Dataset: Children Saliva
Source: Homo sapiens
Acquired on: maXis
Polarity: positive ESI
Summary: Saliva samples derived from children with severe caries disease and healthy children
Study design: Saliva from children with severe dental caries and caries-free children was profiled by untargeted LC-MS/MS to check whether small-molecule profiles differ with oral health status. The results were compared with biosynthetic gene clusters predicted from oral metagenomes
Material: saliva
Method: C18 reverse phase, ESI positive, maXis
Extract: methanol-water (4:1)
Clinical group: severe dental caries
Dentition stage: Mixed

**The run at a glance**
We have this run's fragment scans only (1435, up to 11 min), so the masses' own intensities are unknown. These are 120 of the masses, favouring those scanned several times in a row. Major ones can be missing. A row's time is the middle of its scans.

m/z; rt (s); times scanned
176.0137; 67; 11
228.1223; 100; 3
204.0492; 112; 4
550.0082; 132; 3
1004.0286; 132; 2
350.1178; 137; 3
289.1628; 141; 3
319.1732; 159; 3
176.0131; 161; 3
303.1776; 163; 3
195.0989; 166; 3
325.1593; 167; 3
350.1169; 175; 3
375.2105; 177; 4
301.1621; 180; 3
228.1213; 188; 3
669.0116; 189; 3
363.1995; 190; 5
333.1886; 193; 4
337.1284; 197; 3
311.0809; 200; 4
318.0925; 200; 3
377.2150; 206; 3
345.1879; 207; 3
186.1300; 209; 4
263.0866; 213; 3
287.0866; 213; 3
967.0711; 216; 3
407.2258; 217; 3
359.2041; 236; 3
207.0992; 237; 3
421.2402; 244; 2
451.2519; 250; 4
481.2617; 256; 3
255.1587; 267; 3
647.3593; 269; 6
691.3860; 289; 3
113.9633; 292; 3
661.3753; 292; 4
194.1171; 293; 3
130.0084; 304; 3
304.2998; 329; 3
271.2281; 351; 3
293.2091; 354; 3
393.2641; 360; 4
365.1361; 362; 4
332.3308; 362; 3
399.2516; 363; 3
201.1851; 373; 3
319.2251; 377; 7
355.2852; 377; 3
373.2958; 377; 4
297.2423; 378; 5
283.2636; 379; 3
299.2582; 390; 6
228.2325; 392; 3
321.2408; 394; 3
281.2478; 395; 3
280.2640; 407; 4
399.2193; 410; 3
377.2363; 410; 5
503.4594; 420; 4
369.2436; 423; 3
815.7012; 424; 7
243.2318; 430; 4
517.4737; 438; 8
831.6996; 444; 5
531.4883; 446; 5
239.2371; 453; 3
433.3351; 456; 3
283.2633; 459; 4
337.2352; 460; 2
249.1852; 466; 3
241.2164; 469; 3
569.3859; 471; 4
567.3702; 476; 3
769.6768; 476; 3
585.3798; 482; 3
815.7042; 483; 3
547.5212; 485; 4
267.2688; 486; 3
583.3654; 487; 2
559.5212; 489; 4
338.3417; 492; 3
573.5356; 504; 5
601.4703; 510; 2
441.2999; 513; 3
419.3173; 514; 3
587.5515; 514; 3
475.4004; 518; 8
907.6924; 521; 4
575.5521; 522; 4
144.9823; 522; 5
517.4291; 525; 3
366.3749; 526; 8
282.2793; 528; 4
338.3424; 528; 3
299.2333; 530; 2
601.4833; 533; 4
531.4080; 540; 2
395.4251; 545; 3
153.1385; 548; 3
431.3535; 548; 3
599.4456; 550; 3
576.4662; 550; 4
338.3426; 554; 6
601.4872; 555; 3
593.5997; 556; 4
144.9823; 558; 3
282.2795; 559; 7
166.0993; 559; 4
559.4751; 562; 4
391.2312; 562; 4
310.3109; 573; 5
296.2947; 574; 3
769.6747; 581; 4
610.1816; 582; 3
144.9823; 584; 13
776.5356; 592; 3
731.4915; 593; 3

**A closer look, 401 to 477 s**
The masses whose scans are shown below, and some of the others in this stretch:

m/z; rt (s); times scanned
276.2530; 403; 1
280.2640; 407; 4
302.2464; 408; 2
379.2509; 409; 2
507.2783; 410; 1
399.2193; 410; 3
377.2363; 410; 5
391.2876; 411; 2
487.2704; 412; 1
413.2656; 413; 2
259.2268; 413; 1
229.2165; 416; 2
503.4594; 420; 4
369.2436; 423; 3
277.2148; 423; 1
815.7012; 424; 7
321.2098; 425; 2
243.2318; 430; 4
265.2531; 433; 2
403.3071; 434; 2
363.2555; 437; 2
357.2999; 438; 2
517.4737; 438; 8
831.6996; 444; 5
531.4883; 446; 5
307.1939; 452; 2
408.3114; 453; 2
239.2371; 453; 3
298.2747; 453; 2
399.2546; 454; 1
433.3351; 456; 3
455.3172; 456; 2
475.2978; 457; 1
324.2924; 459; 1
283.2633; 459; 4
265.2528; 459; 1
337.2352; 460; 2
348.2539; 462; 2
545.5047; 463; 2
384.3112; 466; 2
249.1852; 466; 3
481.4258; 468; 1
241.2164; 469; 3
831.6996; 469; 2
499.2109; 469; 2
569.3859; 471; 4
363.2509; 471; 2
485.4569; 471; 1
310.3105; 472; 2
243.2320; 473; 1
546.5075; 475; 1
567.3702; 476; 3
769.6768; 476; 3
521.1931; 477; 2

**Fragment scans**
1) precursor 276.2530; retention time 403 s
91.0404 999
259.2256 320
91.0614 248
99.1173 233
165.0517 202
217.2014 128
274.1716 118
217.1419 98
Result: Ion formula probably C15H34NO3+. A better scan would help confirm this.

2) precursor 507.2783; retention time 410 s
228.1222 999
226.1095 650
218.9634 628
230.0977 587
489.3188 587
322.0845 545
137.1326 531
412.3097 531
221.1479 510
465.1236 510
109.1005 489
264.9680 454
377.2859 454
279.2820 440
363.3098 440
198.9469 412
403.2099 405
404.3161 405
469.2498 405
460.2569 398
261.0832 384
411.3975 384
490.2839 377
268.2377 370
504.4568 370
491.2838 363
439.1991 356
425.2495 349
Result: By mass alone: 137.1326 C10H17+, 109.1005 C8H13+. No formula scored well. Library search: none.

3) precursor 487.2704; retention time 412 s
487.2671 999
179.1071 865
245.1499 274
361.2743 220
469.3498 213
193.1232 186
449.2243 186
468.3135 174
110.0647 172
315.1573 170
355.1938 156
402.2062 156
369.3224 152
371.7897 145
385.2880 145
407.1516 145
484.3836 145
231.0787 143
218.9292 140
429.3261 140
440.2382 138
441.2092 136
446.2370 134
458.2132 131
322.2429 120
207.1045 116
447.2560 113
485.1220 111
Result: Ion formula probably C28H39O7+.

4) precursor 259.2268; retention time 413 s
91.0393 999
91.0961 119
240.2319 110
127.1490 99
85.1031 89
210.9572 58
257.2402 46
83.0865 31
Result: Ion C15H31O3+, likely [M+H]+ of C15H30O3; structure open.
Possible structures for C15H30O3 [M+H]+ (probability):
dodecyl 2-hydroxypropanoate, CCCCCCCCCCCCOC(=O)C(C)O 0.49
dodecyl 3-hydroxypropanoate, CCCCCCCCCCCCOC(=O)CCO 0.06
something else 0.45
Assigned peaks:
127.1490 C9H19+
91.0393 C3H7O3+

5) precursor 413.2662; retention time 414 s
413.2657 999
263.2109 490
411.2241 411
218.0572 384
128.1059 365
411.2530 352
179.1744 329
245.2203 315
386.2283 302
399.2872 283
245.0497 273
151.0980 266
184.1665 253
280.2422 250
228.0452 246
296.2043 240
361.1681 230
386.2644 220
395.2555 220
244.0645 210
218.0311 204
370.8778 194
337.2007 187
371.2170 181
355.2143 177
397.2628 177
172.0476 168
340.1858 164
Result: Losses from the precursor: H2O to 395.2555, C3H6 to 371.2170. No formula scored well. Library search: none.

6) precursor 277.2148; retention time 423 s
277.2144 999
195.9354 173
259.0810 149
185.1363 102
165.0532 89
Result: Ion formula C16H30NaO2+; adduct and structure open. Another ion of the same compound would help confirm this.

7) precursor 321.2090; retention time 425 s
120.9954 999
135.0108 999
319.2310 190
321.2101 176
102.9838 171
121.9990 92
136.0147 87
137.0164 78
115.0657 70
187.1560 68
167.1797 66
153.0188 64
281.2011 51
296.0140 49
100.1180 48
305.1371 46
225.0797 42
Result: Ion C16H33O4S+, likely [M+H]+ of C16H32O4S; structure open.
Assigned peaks:
321.2101 C16H33O4S+ precursor
167.1797 C12H23+
135.0108 C4H7O3S+
120.9954 C3H5O3S+
102.9838 C3H3O2S+

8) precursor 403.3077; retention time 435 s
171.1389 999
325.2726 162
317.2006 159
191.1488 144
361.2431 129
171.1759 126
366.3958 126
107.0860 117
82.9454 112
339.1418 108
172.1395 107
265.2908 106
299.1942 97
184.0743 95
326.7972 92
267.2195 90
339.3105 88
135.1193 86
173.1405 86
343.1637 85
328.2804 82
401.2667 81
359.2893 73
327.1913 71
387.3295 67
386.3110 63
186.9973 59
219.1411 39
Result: [M+H]+ of C22H42O6; a weak lead is Triethylene glycol bis(2-ethylhexanoate), CCCCC(CC)C(=O)OCCOCCOCCOC(=O)C(CC)CCCC or something close to it. A better scan would help confirm this.
Possible structures for C22H42O6 [M+H]+ (probability):
Triethylene glycol bis(2-ethylhexanoate), CCCCC(CC)C(=O)OCCOCCOCCOC(=O)C(CC)CCCC 0.11
2-[2-[2-(2-ethylhexanoyloxy)ethoxy]ethoxy]ethyl octanoate, CCCCCCCC(=O)OCCOCCOCCOC(=O)C(CC)CCCC 0.03
something else 0.86
Assigned peaks:
325.2726 C20H37O3+
171.1389 C10H19O2+
107.0860 C8H11+

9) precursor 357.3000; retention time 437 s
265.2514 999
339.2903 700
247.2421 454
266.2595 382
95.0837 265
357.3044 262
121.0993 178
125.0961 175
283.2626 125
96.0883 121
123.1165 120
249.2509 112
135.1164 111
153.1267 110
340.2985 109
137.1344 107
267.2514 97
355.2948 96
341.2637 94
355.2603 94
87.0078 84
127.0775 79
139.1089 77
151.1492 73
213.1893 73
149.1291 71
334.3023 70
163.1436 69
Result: Ion C21H41O4+, likely [M+H]+ of C21H40O4; structure open. Likely class: Glycerolipids.
Assigned peaks:
339.2903 C21H39O3+
283.2626 C18H35O2+
265.2514 C18H33O+
247.2421 C18H31+
153.1267 C10H17O+
135.1164 C10H15+
125.0961 C8H13O+
123.1165 C9H15+
87.0078 C3H3O3+

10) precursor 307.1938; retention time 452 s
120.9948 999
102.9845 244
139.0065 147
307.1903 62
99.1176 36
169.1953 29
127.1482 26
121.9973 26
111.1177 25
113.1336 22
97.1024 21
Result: Ion C15H31O4S+, likely [M+H]+ of C15H30O4S; structure open. Likely class: Sulfonyls.
Assigned peaks:
307.1903 C15H31O4S+ precursor
139.0065 C3H7O4S+
120.9948 C3H5O3S+
102.9845 C3H3O2S+

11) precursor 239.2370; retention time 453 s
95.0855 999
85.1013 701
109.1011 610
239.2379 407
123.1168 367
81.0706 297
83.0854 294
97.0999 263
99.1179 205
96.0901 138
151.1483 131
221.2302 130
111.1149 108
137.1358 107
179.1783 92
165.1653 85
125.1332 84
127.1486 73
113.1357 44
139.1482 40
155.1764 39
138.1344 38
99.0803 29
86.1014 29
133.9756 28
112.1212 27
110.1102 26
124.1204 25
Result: Ion formula C16H31O+; adduct and structure open. Likely class: Fatty Acyls.
Assigned peaks:
239.2379 C16H31O+ precursor
179.1783 C13H23+
151.1483 C11H19+
139.1482 C10H19+
127.1486 C9H19+
125.1332 C9H17+
123.1168 C9H15+
109.1011 C8H13+
95.0855 C7H11+
85.1013 C6H13+
83.0854 C6H11+
81.0706 C6H9+

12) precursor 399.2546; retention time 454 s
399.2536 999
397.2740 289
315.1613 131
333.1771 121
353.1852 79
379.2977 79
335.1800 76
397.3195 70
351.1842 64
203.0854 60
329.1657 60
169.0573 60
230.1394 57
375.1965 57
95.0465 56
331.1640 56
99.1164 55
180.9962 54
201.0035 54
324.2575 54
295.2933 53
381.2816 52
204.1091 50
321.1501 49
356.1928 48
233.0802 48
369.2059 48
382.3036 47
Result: By mass alone: 99.1164 C7H15+. No formula scored well. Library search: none.

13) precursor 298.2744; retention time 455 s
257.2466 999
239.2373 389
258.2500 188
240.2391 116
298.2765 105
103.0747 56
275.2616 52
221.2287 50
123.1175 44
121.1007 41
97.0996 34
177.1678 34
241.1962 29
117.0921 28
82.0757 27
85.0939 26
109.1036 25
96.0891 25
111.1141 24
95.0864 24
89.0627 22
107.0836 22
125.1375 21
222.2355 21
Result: Ion formula C18H36NO2+; adduct and structure open.
Assigned peaks:
298.2765 C18H36NO2+ precursor
257.2466 C16H33O2+
239.2373 C16H31O+
123.1175 C9H15+
121.1007 C9H13+
103.0747 C5H11O2+

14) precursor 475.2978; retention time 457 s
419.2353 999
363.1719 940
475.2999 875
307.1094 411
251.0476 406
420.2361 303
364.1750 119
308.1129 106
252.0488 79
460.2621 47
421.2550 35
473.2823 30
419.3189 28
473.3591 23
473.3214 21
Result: Ion C28H44O4P+, likely [M+H]+ of C28H43O4P; structure open. Likely class: Organic phosphoric acids and derivatives.
Possible structures for C28H43O4P [M+H]+ (probability):
bis(2,4-ditert-butylphenyl) hydrogen phosphate, CC(C)(C)c1ccc(OP(=O)(O)Oc2ccc(C(C)(C)C)cc2C(C)(C)C)c(C(C)(C)C)c1 0.47
something else 0.53
Assigned peaks:
475.2999 C28H44O4P+ precursor
419.2353 C24H36O4P+
363.1719 C20H28O4P+
307.1094 C16H20O4P+

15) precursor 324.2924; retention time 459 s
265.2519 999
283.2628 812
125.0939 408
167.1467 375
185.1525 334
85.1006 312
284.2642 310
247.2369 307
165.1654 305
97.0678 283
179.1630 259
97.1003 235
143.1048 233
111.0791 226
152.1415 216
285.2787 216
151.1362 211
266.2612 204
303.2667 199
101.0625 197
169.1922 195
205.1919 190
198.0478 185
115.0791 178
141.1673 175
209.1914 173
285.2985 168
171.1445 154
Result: Ion formula probably C20H38NO2+. This spectrum alone may not be enough to confirm it. Some main peaks are unassigned, so the spectrum may be mixed.

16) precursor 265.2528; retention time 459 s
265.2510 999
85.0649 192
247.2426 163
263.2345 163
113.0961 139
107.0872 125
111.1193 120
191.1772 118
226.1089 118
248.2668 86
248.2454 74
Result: Ion formula probably C18H33O+. A better scan would help confirm this.

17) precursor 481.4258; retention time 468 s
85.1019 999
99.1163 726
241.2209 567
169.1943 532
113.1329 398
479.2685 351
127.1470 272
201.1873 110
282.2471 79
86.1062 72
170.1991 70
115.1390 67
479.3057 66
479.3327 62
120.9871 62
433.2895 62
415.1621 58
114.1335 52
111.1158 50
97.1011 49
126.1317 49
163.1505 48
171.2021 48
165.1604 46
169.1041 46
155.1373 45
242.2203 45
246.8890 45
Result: Ion formula C30H57O4+; adduct and structure open.
Assigned peaks:
169.1943 C12H25+
127.1470 C9H19+
113.1329 C8H17+
111.1158 C8H15+
99.1163 C7H15+
97.1011 C7H13+
85.1019 C6H13+

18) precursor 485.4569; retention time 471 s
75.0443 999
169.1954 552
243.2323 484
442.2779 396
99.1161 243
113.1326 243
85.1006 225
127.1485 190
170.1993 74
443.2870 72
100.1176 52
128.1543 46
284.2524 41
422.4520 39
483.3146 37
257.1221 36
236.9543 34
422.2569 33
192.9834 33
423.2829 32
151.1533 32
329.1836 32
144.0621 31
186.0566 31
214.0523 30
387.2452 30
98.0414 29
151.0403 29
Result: Ion formula C30H61O4+; adduct and structure open.
Possible structures for C15H30O2 [2M+H]+ (probability):
Dodecyl propionate, CCCCCCCCCCCCOC(=O)CC 0.23
2,5,7,7-tetramethyloctyl propanoate, CCC(=O)OCC(C)CCC(C)CC(C)(C)C 0.06
CCCCCC(CCCCC)COC(=O)CC (in silico) 0.03
2-butyloctyl propanoate, CCCCCCC(CCCC)COC(=O)CC (in silico) 0.03
something else 0.65
Assigned peaks:
243.2323 C15H31O2+
169.1954 C12H25+
127.1485 C9H19+
113.1326 C8H17+
99.1161 C7H15+
85.1006 C6H13+
75.0443 C3H7O2+

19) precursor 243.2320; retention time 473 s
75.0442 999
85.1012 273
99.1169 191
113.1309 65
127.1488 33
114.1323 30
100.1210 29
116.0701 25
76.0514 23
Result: Ion formula C15H31O2+; adduct and structure open.
Possible structures for C15H30O2 [M+H]+ (probability):
Dodecyl propionate, CCCCCCCCCCCCOC(=O)CC 0.29
something else 0.71
Assigned peaks:
99.1169 C7H15+
85.1012 C6H13+
75.0442 C3H7O2+

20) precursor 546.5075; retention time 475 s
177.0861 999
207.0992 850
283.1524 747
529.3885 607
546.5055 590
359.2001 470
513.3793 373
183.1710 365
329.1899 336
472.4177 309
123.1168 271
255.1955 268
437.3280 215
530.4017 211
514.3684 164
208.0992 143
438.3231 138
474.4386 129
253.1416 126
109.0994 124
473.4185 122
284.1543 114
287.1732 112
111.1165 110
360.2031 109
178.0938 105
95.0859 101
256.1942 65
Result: By mass alone: 123.1168 C9H15+, 111.1165 C8H15+, 95.0859 C7H11+. No formula scored well. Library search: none.

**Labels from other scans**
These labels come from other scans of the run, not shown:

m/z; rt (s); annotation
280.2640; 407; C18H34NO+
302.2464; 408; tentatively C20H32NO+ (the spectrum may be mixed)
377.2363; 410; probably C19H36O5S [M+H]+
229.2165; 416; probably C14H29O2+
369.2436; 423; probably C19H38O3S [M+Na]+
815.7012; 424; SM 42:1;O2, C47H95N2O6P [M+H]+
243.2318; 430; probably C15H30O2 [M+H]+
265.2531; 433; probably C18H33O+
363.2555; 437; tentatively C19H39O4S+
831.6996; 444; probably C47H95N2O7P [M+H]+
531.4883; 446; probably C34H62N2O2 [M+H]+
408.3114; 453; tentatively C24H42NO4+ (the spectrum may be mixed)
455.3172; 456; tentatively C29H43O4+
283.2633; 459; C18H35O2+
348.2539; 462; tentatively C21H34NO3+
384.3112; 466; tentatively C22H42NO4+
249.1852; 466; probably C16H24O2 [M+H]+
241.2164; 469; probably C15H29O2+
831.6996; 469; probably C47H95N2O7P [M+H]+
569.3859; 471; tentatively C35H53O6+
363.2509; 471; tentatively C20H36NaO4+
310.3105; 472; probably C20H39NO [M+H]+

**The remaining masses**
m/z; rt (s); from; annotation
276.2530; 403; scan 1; tentatively C15H34NO3+
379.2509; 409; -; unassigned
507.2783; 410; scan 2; unassigned
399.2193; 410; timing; probably [M+Na]+ of the molecule that gives 377.2363 (C19H36O5S)
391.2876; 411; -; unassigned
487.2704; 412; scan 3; tentatively C28H39O7+
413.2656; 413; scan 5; unassigned
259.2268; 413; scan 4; probably C15H30O3 [M+H]+
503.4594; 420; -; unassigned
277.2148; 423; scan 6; probably C16H30NaO2+
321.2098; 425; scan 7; probably C16H32O4S [M+H]+
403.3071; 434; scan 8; tentatively Triethylene glycol bis(2-ethylhexanoate) or an isomer, C22H42O6 [M+H]+, usually a lab contaminant
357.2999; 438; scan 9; probably C21H40O4 [M+H]+
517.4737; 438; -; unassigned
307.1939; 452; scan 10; probably C15H30O4S [M+H]+
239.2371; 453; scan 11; C16H31O+
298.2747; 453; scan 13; C18H36NO2+
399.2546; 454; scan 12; unassigned
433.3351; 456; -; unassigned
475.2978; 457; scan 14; probably C28H43O4P [M+H]+
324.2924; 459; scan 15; tentatively C20H38NO2+ (the spectrum may be mixed)
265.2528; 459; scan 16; tentatively C18H33O+
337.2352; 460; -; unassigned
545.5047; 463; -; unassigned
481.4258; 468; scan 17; C30H57O4+
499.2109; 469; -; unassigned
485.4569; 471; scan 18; C30H61O4+
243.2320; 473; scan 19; C15H31O2+
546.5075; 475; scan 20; unassigned
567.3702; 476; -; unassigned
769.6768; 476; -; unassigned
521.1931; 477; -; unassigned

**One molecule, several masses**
- At 410 s, 2 masses probably come from one molecule, C19H36O5S: 377.2363 [M+H]+ and 399.2193 [M+Na]+.